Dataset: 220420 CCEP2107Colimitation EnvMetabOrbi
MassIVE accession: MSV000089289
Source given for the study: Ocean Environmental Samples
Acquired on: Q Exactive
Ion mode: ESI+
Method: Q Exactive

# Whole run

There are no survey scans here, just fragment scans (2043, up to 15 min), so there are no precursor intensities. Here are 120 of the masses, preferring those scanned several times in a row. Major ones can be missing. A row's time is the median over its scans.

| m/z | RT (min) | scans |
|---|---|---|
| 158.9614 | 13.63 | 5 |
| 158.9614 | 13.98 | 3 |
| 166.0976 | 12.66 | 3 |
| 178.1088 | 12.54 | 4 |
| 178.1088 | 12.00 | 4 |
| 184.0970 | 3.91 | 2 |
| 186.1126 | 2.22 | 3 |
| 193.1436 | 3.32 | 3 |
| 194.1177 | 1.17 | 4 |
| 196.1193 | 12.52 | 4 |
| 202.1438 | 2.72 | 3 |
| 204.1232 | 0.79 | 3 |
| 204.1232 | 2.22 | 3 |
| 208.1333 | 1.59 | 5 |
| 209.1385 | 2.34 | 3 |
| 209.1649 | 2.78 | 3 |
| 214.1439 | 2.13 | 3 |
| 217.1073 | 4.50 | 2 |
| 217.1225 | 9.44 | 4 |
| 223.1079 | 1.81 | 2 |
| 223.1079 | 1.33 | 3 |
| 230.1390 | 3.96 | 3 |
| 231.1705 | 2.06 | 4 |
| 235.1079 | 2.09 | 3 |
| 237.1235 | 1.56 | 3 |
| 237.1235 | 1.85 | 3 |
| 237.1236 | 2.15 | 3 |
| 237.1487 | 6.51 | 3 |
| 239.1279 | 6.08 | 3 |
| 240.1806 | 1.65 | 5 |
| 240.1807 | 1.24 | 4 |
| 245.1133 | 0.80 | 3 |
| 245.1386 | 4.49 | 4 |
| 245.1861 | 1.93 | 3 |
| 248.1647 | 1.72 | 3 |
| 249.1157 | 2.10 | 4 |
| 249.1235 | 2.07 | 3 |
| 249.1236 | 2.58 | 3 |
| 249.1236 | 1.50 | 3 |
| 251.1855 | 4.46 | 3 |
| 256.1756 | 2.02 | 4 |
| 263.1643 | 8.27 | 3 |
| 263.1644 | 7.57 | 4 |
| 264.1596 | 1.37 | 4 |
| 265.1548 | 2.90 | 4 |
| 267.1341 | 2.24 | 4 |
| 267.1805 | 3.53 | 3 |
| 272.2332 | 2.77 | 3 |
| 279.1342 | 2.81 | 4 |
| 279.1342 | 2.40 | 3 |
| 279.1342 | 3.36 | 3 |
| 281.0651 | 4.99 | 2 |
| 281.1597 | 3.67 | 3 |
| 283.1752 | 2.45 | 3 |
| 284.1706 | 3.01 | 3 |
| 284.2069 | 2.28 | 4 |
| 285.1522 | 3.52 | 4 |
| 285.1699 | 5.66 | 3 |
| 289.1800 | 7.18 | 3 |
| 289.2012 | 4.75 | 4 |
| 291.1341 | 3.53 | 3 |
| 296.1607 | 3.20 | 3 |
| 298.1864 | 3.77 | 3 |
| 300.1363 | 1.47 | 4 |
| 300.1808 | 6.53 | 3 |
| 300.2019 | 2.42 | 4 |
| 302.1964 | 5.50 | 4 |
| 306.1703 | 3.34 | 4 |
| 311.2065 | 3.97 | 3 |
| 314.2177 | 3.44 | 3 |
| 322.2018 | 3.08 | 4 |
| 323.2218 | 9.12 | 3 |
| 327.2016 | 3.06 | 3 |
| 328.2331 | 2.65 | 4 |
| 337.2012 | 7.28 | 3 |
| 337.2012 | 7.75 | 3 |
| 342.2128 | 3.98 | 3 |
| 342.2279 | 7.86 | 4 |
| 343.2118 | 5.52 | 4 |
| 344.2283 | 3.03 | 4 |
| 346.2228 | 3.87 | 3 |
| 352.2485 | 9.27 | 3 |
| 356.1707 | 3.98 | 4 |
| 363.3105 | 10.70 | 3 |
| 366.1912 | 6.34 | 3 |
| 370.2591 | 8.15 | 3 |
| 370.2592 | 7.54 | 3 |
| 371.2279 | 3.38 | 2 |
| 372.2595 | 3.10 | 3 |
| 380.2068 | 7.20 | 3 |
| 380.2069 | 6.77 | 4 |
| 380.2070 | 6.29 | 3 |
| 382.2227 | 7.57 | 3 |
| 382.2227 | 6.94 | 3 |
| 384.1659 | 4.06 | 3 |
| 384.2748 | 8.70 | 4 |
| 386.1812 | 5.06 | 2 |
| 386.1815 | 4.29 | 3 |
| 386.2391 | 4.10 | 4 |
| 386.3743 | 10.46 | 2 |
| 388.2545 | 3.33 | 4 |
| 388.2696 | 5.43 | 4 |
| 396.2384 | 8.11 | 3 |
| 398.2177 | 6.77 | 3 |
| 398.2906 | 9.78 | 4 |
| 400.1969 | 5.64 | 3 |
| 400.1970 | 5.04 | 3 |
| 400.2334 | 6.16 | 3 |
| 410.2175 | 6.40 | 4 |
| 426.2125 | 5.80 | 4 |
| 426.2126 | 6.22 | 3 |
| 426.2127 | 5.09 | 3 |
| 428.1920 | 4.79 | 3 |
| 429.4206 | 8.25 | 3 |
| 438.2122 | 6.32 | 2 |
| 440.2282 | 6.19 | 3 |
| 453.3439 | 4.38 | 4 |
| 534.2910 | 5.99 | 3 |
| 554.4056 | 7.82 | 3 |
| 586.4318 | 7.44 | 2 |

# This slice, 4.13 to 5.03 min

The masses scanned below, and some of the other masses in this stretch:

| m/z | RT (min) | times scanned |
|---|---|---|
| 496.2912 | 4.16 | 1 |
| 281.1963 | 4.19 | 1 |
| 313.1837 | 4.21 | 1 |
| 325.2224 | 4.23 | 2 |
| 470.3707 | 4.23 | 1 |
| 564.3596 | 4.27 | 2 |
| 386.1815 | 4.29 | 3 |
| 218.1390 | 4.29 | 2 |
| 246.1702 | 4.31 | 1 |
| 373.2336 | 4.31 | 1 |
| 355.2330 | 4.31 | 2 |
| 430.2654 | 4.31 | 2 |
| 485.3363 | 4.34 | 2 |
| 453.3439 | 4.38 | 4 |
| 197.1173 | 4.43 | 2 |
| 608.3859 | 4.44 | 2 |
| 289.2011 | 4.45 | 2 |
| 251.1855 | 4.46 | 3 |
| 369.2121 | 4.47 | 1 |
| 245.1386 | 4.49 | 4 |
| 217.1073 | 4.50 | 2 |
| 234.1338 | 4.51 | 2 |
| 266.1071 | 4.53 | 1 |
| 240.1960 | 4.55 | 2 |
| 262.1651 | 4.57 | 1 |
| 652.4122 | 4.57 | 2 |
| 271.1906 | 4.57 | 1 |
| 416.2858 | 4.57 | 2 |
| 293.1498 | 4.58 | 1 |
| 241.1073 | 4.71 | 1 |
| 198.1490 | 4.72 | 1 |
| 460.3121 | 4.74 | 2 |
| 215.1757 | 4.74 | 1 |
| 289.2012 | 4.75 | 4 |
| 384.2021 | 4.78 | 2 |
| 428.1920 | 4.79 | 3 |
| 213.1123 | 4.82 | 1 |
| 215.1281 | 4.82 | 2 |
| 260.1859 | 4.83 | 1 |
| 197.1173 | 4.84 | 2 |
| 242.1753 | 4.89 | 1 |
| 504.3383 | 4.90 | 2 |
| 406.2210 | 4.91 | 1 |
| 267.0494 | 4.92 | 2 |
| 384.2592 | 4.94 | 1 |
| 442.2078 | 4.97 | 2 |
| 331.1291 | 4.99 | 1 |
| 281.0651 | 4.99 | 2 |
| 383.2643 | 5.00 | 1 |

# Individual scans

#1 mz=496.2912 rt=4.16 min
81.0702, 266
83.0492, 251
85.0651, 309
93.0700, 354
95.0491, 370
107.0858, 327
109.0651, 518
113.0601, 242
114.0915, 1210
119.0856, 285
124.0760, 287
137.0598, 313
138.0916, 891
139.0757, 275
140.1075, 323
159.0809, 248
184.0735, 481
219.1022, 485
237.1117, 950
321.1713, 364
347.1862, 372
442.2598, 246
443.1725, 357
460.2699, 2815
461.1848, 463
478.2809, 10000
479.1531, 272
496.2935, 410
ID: Composition C26H42NO8+; not identified further.
Peak assignments: 109.0651: C7H9O+ | 114.0915: C6H12NO+ | 138.0916: C8H12NO+ | 219.1022: C13H15O3+ | 237.1117: C13H17O4+ | 460.2699: C26H38NO6+ (loss of 2 H2O) | 478.2809: C26H40NO7+ (loss of H2O) | 496.2935: C26H42NO8+ (precursor)

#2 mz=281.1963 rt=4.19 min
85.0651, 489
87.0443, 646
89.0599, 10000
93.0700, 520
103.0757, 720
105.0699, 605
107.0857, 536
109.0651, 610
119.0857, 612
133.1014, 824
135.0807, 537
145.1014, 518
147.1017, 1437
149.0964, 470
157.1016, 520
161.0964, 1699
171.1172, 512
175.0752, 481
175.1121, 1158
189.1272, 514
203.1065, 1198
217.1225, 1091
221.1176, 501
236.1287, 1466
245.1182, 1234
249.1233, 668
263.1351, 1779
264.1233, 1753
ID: C13H29O6+; most likely C13H28O6 as [M+H]+. No structure assigned.
Peak assignments: 85.0651: C5H9O+ | 87.0443: C4H7O2+ | 89.0599: C4H9O2+ | 93.0700: C7H9+ | 103.0757: C5H11O2+ | 105.0699: C8H9+ | 107.0857: C8H11+ | 109.0651: C7H9O+ | 119.0857: C9H11+ | 135.0807: C9H11O+ | 145.1014: C11H13+ | 147.1017: C7H15O3+ | 149.0964: C10H13O+

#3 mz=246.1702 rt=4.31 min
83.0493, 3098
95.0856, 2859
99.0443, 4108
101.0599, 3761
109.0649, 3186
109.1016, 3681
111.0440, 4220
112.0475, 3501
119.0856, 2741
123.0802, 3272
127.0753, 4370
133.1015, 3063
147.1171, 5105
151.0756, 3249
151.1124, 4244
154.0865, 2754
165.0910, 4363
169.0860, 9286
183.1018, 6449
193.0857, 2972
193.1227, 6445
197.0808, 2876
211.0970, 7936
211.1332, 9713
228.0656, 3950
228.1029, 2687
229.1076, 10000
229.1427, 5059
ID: C12H24NO4+; most likely C12H20O4 as [M+NH4]+. No structure assigned.
Peak assignments: 83.0493: C5H7O+ | 95.0856: C7H11+ | 99.0443: C5H7O2+ | 101.0599: C5H9O2+ | 109.0649: C7H9O+ | 109.1016: C8H13+ | 111.0440: C6H7O2+ | 119.0856: C9H11+ | 123.0802: C8H11O+ | 127.0753: C7H11O2+ | 147.1171: C11H15+ | 151.0756: C9H11O2+ | 151.1124: C10H15O+ | 165.0910: C10H13O2+ | 169.0860: C9H13O3+ | 183.1018: C10H15O3+ | 193.1227: C12H17O2+ (loss of 2 H2O + NH3) | 211.1332: C12H19O3+ (loss of H2O + NH3)

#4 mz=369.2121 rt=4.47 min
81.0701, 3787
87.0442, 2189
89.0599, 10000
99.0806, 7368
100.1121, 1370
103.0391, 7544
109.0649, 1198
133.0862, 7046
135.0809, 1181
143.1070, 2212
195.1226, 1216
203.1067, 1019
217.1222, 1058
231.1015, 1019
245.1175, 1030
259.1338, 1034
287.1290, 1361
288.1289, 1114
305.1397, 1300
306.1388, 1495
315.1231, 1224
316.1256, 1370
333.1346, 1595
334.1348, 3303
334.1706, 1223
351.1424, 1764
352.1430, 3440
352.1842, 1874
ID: C16H33O9+; most likely C16H32O9 as [M+H]+. No structure assigned.
Peak assignments: 81.0701: C6H9+ | 87.0442: C4H7O2+ | 89.0599: C4H9O2+ | 99.0806: C6H11O+ | 103.0391: C4H7O3+ | 109.0649: C7H9O+ | 135.0809: C9H11O+ | 143.1070: C8H15O2+ | 195.1226: C8H19O5+

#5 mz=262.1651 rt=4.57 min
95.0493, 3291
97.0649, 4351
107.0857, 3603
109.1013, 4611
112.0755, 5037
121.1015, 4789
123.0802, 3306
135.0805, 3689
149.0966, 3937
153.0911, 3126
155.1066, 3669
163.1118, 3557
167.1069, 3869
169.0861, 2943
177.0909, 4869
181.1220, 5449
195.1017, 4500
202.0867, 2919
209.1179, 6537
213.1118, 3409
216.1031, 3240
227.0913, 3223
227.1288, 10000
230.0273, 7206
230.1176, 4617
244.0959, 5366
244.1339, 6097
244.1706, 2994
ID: Composition C12H24NO5+; not identified further. Another ion of the same compound would help confirm this.
Peak assignments: 95.0493: C6H7O+ | 97.0649: C6H9O+ | 107.0857: C8H11+ | 109.1013: C8H13+ | 112.0755: C6H10NO+ | 123.0802: C8H11O+ | 135.0805: C9H11O+ | 149.0966: C10H13O+ | 153.0911: C9H13O2+ | 155.1066: C9H15O2+ | 163.1118: C11H15O+ | 167.1069: C10H15O2+ | 169.0861: C9H13O3+ | 177.0909: C11H13O2+ | 181.1220: C11H17O2+ | 195.1017: C11H15O3+ | 209.1179: C12H17O3+ (loss of 2 H2O + NH3) | 213.1118: C11H17O4+ | 227.1288: C12H19O4+ (loss of H2O + NH3)

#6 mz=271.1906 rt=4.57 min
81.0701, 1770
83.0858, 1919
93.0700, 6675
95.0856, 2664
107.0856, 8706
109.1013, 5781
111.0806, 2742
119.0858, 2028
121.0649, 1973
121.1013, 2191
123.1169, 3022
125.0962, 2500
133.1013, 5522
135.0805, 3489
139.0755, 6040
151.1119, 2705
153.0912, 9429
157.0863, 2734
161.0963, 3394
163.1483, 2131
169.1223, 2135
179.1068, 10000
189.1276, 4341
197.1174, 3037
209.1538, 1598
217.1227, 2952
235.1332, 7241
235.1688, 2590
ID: Composition C15H27O4+; not identified further.
Peak assignments: 81.0701: C6H9+ | 83.0858: C6H11+ | 93.0700: C7H9+ | 95.0856: C7H11+ | 107.0856: C8H11+ | 109.1013: C8H13+ | 111.0806: C7H11O+ | 119.0858: C9H11+ | 121.0649: C8H9O+ | 123.1169: C9H15+ | 125.0962: C8H13O+ | 135.0805: C9H11O+ | 139.0755: C8H11O2+ | 151.1119: C10H15O+ | 153.0912: C9H13O2+ | 157.0863: C8H13O3+ | 163.1483: C12H19+ | 169.1223: C10H17O2+ | 189.1276: C13H17O+ | 197.1174: C11H17O3+ (loss of C4H10O) | 209.1538: C13H21O2+ (loss of C2H6O2) | 235.1688: C15H23O2+ (loss of 2 H2O)

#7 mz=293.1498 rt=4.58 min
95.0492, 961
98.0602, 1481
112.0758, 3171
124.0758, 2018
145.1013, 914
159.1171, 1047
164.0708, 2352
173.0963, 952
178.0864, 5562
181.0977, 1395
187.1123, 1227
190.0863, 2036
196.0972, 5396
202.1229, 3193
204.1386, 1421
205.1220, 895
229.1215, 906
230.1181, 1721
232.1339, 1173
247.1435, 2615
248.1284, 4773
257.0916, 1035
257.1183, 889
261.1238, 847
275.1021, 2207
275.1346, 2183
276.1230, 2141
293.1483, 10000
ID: Composition C15H21N2O4+; not identified further. A better scan would help confirm this.
Peak assignments: 95.0492: C6H7O+ | 98.0602: C5H8NO+ | 112.0758: C6H10NO+ | 124.0758: C7H10NO+ | 145.1013: C11H13+ | 159.1171: C12H15+ | 164.0708: C9H10NO2+ | 173.0963: C12H13O+ | 178.0864: C10H12NO2+ | 181.0977: C9H13N2O2+ | 187.1123: C13H15O+ | 190.0863: C11H12NO2+ | 196.0972: C10H14NO3+ (loss of C5H7NO) | 202.1229: C13H16NO+ (loss of C2H5NO3) | 204.1386: C13H18NO+ (loss of C2H3NO3) | 205.1220: C13H17O2+ (loss of C2H4N2O2) | 230.1181: C14H16NO2+ (loss of CH5NO2) | 232.1339: C14H18NO2+ (loss of CH3NO2) | 247.1435: C14H19N2O2+ (loss of CH2O2) | 248.1284: C14H18NO3+ (loss of CH3NO) | 261.1238: C14H17N2O3+ (loss of CH4O) | 276.1230: C15H18NO4+ (loss of NH3) | 293.1483: C15H21N2O4+ (precursor)

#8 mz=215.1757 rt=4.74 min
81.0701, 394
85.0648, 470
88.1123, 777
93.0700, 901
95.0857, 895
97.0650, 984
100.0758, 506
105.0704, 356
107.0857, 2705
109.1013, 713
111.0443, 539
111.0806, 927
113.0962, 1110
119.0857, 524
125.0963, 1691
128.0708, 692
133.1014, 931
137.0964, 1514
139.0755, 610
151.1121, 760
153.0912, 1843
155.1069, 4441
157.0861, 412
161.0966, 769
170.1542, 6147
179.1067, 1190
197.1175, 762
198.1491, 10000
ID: C11H23N2O2+; most likely C11H22N2O2 as [M+H]+. No structure assigned. Class: Fatty Acyls.
Candidates for C11H22N2O2 [M+H]+, with the chance of each: N'-pentylhexanediamide, CCCCCNC(=O)CCCCC(N)=O (0.52) | N'-(3-methylbutyl)hexanediamide, CC(C)CCNC(=O)CCCCC(N)=O (0.09) | something else (0.39)
Peak assignments: 85.0648: C5H9O+ | 88.1123: C5H14N+ | 93.0700: C7H9+ | 95.0857: C7H11+ | 97.0650: C6H9O+ | 100.0758: C5H10NO+ | 107.0857: C8H11+ | 109.1013: C8H13+ | 111.0443: C6H7O2+ | 111.0806: C7H11O+ | 113.0962: C7H13O+ | 119.0857: C9H11+ | 125.0963: C8H13O+ (loss of C3H10N2O) | 128.0708: C6H10NO2+ (loss of C5H13N) | 137.0964: C9H13O+ | 151.1121: C10H15O+ | 155.1069: C9H15O2+ (loss of C2H8N2) | 170.1542: C10H20NO+ (loss of CH3NO) | 198.1491: C11H20NO2+ (loss of NH3)

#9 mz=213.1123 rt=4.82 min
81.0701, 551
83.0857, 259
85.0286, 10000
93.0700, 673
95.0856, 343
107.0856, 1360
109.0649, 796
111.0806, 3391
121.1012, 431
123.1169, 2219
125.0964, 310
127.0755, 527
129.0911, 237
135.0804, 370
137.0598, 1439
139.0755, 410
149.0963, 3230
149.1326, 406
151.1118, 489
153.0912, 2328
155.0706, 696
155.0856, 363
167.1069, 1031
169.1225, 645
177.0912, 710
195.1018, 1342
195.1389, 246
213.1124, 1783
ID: Composition C11H17O4+; not identified further.
Peak assignments: 81.0701: C6H9+ | 85.0286: C4H5O2+ | 93.0700: C7H9+ | 107.0856: C8H11+ | 109.0649: C7H9O+ | 111.0806: C7H11O+ | 123.1169: C9H15+ (loss of C2H2O4) | 127.0755: C7H11O2+ (loss of C4H6O2) | 137.0598: C8H9O2+ (loss of C3H8O2) | 139.0755: C8H11O2+ (loss of C3H6O2) | 149.0963: C10H13O+ (loss of CH2O2 + H2O) | 151.1118: C10H15O+ (loss of CH2O3) | 153.0912: C9H13O2+ (loss of C2H4O2) | 155.0706: C8H11O3+ (loss of C3H6O) | 167.1069: C10H15O2+ (loss of CH2O2) | 169.1225: C10H17O2+ (loss of CO2) | 177.0912: C11H13O2+ (loss of 2 H2O) | 195.1018: C11H15O3+ (loss of H2O) | 213.1124: C11H17O4+ (precursor)

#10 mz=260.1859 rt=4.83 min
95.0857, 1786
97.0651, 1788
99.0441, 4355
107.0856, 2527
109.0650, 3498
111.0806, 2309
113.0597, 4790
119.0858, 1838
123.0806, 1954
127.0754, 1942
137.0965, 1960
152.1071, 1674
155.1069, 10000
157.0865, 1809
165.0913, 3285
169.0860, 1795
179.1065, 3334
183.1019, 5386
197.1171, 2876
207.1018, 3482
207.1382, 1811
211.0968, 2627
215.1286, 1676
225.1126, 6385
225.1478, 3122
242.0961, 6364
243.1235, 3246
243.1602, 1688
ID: C13H26NO4+; most likely C13H22O4 as [M+NH4]+. No structure assigned.
Peak assignments: 95.0857: C7H11+ | 97.0651: C6H9O+ | 99.0441: C5H7O2+ | 107.0856: C8H11+ | 109.0650: C7H9O+ | 111.0806: C7H11O+ | 113.0597: C6H9O2+ | 119.0858: C9H11+ | 123.0806: C8H11O+ | 127.0754: C7H11O2+ | 137.0965: C9H13O+ | 155.1069: C9H15O2+ | 157.0865: C8H13O3+ | 165.0913: C10H13O2+ | 179.1065: C11H15O2+ | 183.1019: C10H15O3+ | 197.1171: C11H17O3+ | 207.1382: C13H19O2+ (loss of 2 H2O + NH3) | 215.1286: C11H19O4+ (loss of C2H7N) | 225.1478: C13H21O3+ (loss of H2O + NH3) | 243.1602: C13H23O4+ (loss of NH3)

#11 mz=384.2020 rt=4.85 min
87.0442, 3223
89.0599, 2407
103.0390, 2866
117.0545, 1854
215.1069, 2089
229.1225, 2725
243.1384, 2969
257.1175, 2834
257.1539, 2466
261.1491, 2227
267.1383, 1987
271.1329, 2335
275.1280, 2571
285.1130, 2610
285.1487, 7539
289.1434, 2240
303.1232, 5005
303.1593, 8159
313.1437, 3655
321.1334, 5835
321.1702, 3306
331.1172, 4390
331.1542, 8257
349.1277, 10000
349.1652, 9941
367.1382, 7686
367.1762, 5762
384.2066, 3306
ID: C19H30NO7+; most likely C19H26O7 as [M+NH4]+. No structure assigned.
Peak assignments: 87.0442: C4H7O2+ | 89.0599: C4H9O2+ | 103.0390: C4H7O3+ | 117.0545: C5H9O3+ | 243.1384: C16H19O2+ | 257.1175: C16H17O3+ | 257.1539: C17H21O2+ | 261.1491: C16H21O3+ | 267.1383: C18H19O2+ | 271.1329: C17H19O3+ | 275.1280: C16H19O4+ | 285.1130: C17H17O4+ | 285.1487: C18H21O3+ | 289.1434: C17H21O4+ | 303.1232: C17H19O5+ | 303.1593: C18H23O4+ | 313.1437: C19H21O4+ | 321.1334: C17H21O6+ | 321.1702: C18H25O5+ (loss of CH5NO2) | 331.1542: C19H23O5+ (loss of 2 H2O + NH3) | 349.1652: C19H25O6+ (loss of H2O + NH3) | 367.1762: C19H27O7+ (loss of NH3) | 384.2066: C19H30NO7+ (precursor)

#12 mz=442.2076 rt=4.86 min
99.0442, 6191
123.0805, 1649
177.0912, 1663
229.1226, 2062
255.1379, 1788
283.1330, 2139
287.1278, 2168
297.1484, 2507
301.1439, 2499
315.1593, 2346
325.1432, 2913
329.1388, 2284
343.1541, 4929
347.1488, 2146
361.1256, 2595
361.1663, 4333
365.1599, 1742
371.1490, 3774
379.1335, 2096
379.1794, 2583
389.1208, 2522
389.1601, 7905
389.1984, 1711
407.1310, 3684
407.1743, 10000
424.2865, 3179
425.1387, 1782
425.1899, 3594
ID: C21H32NO9+; most likely C21H28O9 as [M+NH4]+. No structure assigned.
Peak assignments: 99.0442: C5H7O2+ | 123.0805: C8H11O+ | 177.0912: C11H13O2+ | 229.1226: C15H17O2+ | 283.1330: C18H19O3+ | 297.1484: C19H21O3+ | 301.1439: C18H21O4+ | 315.1593: C19H23O4+ | 325.1432: C20H21O4+ | 329.1388: C19H21O5+ | 343.1541: C20H23O5+ | 347.1488: C19H23O6+ | 365.1599: C19H25O7+ (loss of C2H7NO2) | 371.1490: C21H23O6+ | 389.1601: C21H25O7+ (loss of 2 H2O + NH3)

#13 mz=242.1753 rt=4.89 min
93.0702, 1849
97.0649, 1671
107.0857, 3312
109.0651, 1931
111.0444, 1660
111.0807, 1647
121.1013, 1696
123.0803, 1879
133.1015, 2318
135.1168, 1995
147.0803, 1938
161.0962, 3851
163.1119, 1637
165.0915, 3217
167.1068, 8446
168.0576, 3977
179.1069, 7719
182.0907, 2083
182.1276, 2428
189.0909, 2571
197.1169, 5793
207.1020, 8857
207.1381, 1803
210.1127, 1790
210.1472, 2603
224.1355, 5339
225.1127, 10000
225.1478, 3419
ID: C13H24NO3+; most likely C13H20O3 as [M+NH4]+. No structure assigned.
Peak assignments: 93.0702: C7H9+ | 97.0649: C6H9O+ | 107.0857: C8H11+ | 109.0651: C7H9O+ | 111.0444: C6H7O2+ | 111.0807: C7H11O+ | 123.0803: C8H11O+ | 135.1168: C10H15+ | 147.0803: C10H11O+ | 161.0962: C11H13O+ | 163.1119: C11H15O+ | 165.0915: C10H13O2+ | 167.1068: C10H15O2+ (loss of C3H9NO) | 179.1069: C11H15O2+ | 197.1169: C11H17O3+ (loss of C2H7N) | 207.1381: C13H19O2+ (loss of H2O + NH3)

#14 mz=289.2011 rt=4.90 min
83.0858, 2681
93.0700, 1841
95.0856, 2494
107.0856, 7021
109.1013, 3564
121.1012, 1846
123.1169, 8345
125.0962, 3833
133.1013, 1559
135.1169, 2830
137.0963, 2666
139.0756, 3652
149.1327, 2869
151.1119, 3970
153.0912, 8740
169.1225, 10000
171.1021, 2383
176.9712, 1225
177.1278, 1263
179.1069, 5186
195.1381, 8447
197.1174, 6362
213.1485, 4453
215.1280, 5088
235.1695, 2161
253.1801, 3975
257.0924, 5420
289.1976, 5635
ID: Precursor loses 2 H2O to 253.1801, 3 H2O to 235.1695. Candidate ion formulas, none certain: C15H29O5+ 0.55. Top candidate: [M+H]+ of C15H28O5. Assuming C15H29O5+: fragment formulas: 253.1801 C15H25O3+, 235.1695 C15H23O2+, 215.1280 C11H19O4+, 213.1485 C12H21O3+, 195.1381 C12H19O2+, 177.1278 C12H17O+, 171.1021 C9H15O3+, 169.1225 C10H17O2+, 153.0912 C9H13O2+, 151.1119 C10H15O+, 149.1327 C11H17+, 139.0756 C8H11O2+, 137.0963 C9H13O+, 135.1169 C10H15+, 125.0962 C8H13O+, 123.1169 C9H15+, 109.1013 C8H13+, 107.0856 C8H11+, 95.0856 C7H11+, 93.0700 C7H9+, 83.0858 C6H11+.

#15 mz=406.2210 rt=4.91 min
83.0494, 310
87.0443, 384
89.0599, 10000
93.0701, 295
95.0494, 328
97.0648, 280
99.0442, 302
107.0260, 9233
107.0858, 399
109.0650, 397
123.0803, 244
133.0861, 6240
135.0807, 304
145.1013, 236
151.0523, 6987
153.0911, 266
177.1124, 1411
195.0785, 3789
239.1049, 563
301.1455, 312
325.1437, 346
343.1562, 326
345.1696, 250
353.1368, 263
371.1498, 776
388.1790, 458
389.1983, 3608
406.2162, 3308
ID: [M+NH4]+ of C16H33ClO8; best candidate, uncertain: OCCOCCOCCOCCOCCOCCOCCOCCCl. Class: Organooxygen compounds.
Candidates for C16H33ClO8 [M+NH4]+, with the chance of each: OCCOCCOCCOCCOCCOCCOCCOCCCl (0.67) | something else (0.33)
Peak assignments: 89.0599: C4H9O2+ | 107.0260: C4H8ClO+ | 151.0523: C6H12ClO2+ | 177.1124: C8H17O4+ | 195.0785: C8H16ClO3+ | 406.2162: C16H37ClNO8+ (precursor)

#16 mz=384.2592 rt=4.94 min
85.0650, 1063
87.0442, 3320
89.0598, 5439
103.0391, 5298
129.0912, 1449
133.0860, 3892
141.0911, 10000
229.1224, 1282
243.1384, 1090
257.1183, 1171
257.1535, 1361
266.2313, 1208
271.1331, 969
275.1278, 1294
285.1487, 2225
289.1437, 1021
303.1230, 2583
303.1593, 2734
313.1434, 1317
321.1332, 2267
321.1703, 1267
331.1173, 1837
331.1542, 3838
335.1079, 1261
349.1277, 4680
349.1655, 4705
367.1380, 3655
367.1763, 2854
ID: C17H38NO8+; most likely C17H34O8 as [M+NH4]+. No structure assigned. Much of the strong signal is not assigned to this ion.

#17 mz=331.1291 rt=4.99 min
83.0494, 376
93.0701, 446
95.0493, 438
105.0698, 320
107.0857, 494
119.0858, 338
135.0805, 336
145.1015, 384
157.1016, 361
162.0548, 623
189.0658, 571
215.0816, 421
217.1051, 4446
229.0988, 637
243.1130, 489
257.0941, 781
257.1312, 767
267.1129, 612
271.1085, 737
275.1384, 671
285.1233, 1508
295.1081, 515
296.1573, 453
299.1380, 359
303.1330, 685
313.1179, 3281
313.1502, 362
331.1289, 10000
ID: Composition C17H19N2O5+; not identified further. A better scan would help confirm this.
Peak assignments: 83.0494: C5H7O+ | 93.0701: C7H9+ | 95.0493: C6H7O+ | 105.0698: C8H9+ | 107.0857: C8H11+ | 119.0858: C9H11+ | 135.0805: C9H11O+ | 145.1015: C11H13+ | 157.1016: C12H13+ | 162.0548: C9H8NO2+ | 189.0658: C10H9N2O2+ | 215.0816: C12H11N2O2+ | 243.1130: C14H15N2O2+ (loss of C3H4O3) | 267.1129: C16H15N2O2+ (loss of CH2O2 + H2O) | 271.1085: C15H15N2O3+ (loss of C2H4O2) | 275.1384: C15H19N2O3+ (loss of C2O2) | 285.1233: C16H17N2O3+ (loss of CH2O2) | 295.1081: C17H15N2O3+ (loss of 2 H2O) | 313.1179: C17H17N2O4+ (loss of H2O) | 331.1289: C17H19N2O5+ (precursor)

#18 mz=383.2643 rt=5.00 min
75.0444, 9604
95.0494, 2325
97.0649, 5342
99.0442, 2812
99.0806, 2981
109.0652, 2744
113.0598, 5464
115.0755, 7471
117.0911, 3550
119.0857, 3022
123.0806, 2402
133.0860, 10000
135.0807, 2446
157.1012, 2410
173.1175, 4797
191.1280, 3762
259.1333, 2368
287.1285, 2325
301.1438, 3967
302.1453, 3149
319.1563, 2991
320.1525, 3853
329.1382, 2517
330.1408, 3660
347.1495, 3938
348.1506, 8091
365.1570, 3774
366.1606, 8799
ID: C18H39O8+; most likely C18H38O8 as [M+H]+. No structure assigned.
Peak assignments: 75.0444: C3H7O2+ | 95.0494: C6H7O+ | 97.0649: C6H9O+ | 99.0442: C5H7O2+ | 99.0806: C6H11O+ | 109.0652: C7H9O+ | 113.0598: C6H9O2+ | 115.0755: C6H11O2+ | 117.0911: C6H13O2+ | 119.0857: C9H11+ | 123.0806: C8H11O+ | 135.0807: C9H11O+ | 157.1012: C12H13+ | 173.1175: C9H17O3+ | 191.1280: C9H19O4+

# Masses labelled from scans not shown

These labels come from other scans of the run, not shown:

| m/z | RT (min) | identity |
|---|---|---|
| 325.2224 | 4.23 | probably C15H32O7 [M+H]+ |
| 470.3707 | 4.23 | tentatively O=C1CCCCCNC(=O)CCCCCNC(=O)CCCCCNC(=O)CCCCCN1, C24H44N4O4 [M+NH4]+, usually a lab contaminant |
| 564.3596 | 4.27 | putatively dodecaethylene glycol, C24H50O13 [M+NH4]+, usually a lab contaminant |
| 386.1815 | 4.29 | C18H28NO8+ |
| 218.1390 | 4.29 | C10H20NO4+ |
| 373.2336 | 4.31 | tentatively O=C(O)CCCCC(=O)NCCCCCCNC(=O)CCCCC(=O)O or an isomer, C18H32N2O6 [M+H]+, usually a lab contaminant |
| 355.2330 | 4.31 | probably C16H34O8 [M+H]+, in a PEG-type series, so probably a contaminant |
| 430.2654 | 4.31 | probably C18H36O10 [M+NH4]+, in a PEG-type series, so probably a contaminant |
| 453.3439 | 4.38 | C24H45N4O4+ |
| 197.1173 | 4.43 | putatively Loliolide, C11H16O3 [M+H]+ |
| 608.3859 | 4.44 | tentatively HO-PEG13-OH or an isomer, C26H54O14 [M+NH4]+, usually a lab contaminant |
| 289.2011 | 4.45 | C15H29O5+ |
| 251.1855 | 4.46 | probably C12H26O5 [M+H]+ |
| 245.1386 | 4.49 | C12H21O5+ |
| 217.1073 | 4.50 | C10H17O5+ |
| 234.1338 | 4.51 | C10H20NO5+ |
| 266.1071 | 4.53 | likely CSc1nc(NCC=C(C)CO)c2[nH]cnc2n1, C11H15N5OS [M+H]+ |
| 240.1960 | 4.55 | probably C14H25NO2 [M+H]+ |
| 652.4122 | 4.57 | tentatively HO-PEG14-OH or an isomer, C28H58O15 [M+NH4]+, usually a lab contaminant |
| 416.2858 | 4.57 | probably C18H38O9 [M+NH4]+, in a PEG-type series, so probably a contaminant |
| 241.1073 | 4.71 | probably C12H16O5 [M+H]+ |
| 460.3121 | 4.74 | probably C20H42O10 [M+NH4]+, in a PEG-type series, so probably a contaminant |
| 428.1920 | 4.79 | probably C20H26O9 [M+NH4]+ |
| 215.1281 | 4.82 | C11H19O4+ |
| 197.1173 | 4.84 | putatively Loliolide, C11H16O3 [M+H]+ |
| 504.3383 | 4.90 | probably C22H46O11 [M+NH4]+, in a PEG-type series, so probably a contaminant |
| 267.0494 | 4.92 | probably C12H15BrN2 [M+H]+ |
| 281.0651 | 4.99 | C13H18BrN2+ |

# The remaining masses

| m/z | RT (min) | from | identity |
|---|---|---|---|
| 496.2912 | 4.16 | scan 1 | C26H42NO8+ |
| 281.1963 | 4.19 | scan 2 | probably C13H28O6 [M+H]+ |
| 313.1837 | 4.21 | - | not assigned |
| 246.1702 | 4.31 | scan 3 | probably C12H20O4 [M+NH4]+ |
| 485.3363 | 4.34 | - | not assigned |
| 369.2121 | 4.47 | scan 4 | probably C16H32O9 [M+H]+ |
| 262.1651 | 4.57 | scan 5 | probably C12H24NO5+ |
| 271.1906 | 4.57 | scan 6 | C15H27O4+ |
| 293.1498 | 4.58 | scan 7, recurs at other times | probably C15H21N2O4+ (perhaps background, or a peak's tail) |
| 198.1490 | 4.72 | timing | probably [M+H-NH3]+ of the molecule that gives 215.1757 (C11H22N2O2) |
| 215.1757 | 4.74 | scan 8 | probably C11H22N2O2 [M+H]+ |
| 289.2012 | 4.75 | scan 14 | not assigned |
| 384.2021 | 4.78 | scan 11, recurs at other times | probably C19H26O7 [M+NH4]+ (perhaps background, or a peak's tail) |
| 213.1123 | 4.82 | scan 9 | C11H17O4+ |
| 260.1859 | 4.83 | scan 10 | probably C13H22O4 [M+NH4]+ |
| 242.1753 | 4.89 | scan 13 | probably C13H20O3 [M+NH4]+ |
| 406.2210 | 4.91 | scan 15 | tentatively OCCOCCOCCOCCOCCOCCOCCOCCCl, C16H33ClO8 [M+NH4]+, usually a lab contaminant |
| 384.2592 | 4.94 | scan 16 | probably C17H34O8 [M+NH4]+ (the spectrum may be mixed) |
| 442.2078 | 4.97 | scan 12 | probably C21H28O9 [M+NH4]+ |
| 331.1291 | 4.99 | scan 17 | probably C17H19N2O5+ |
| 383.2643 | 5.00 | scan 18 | probably C18H38O8 [M+H]+ |

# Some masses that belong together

- At 4.74 min, 2 masses probably come from one molecule, C11H22N2O2: 215.1757 [M+H]+ and 198.1490 [M+H-NH3]+.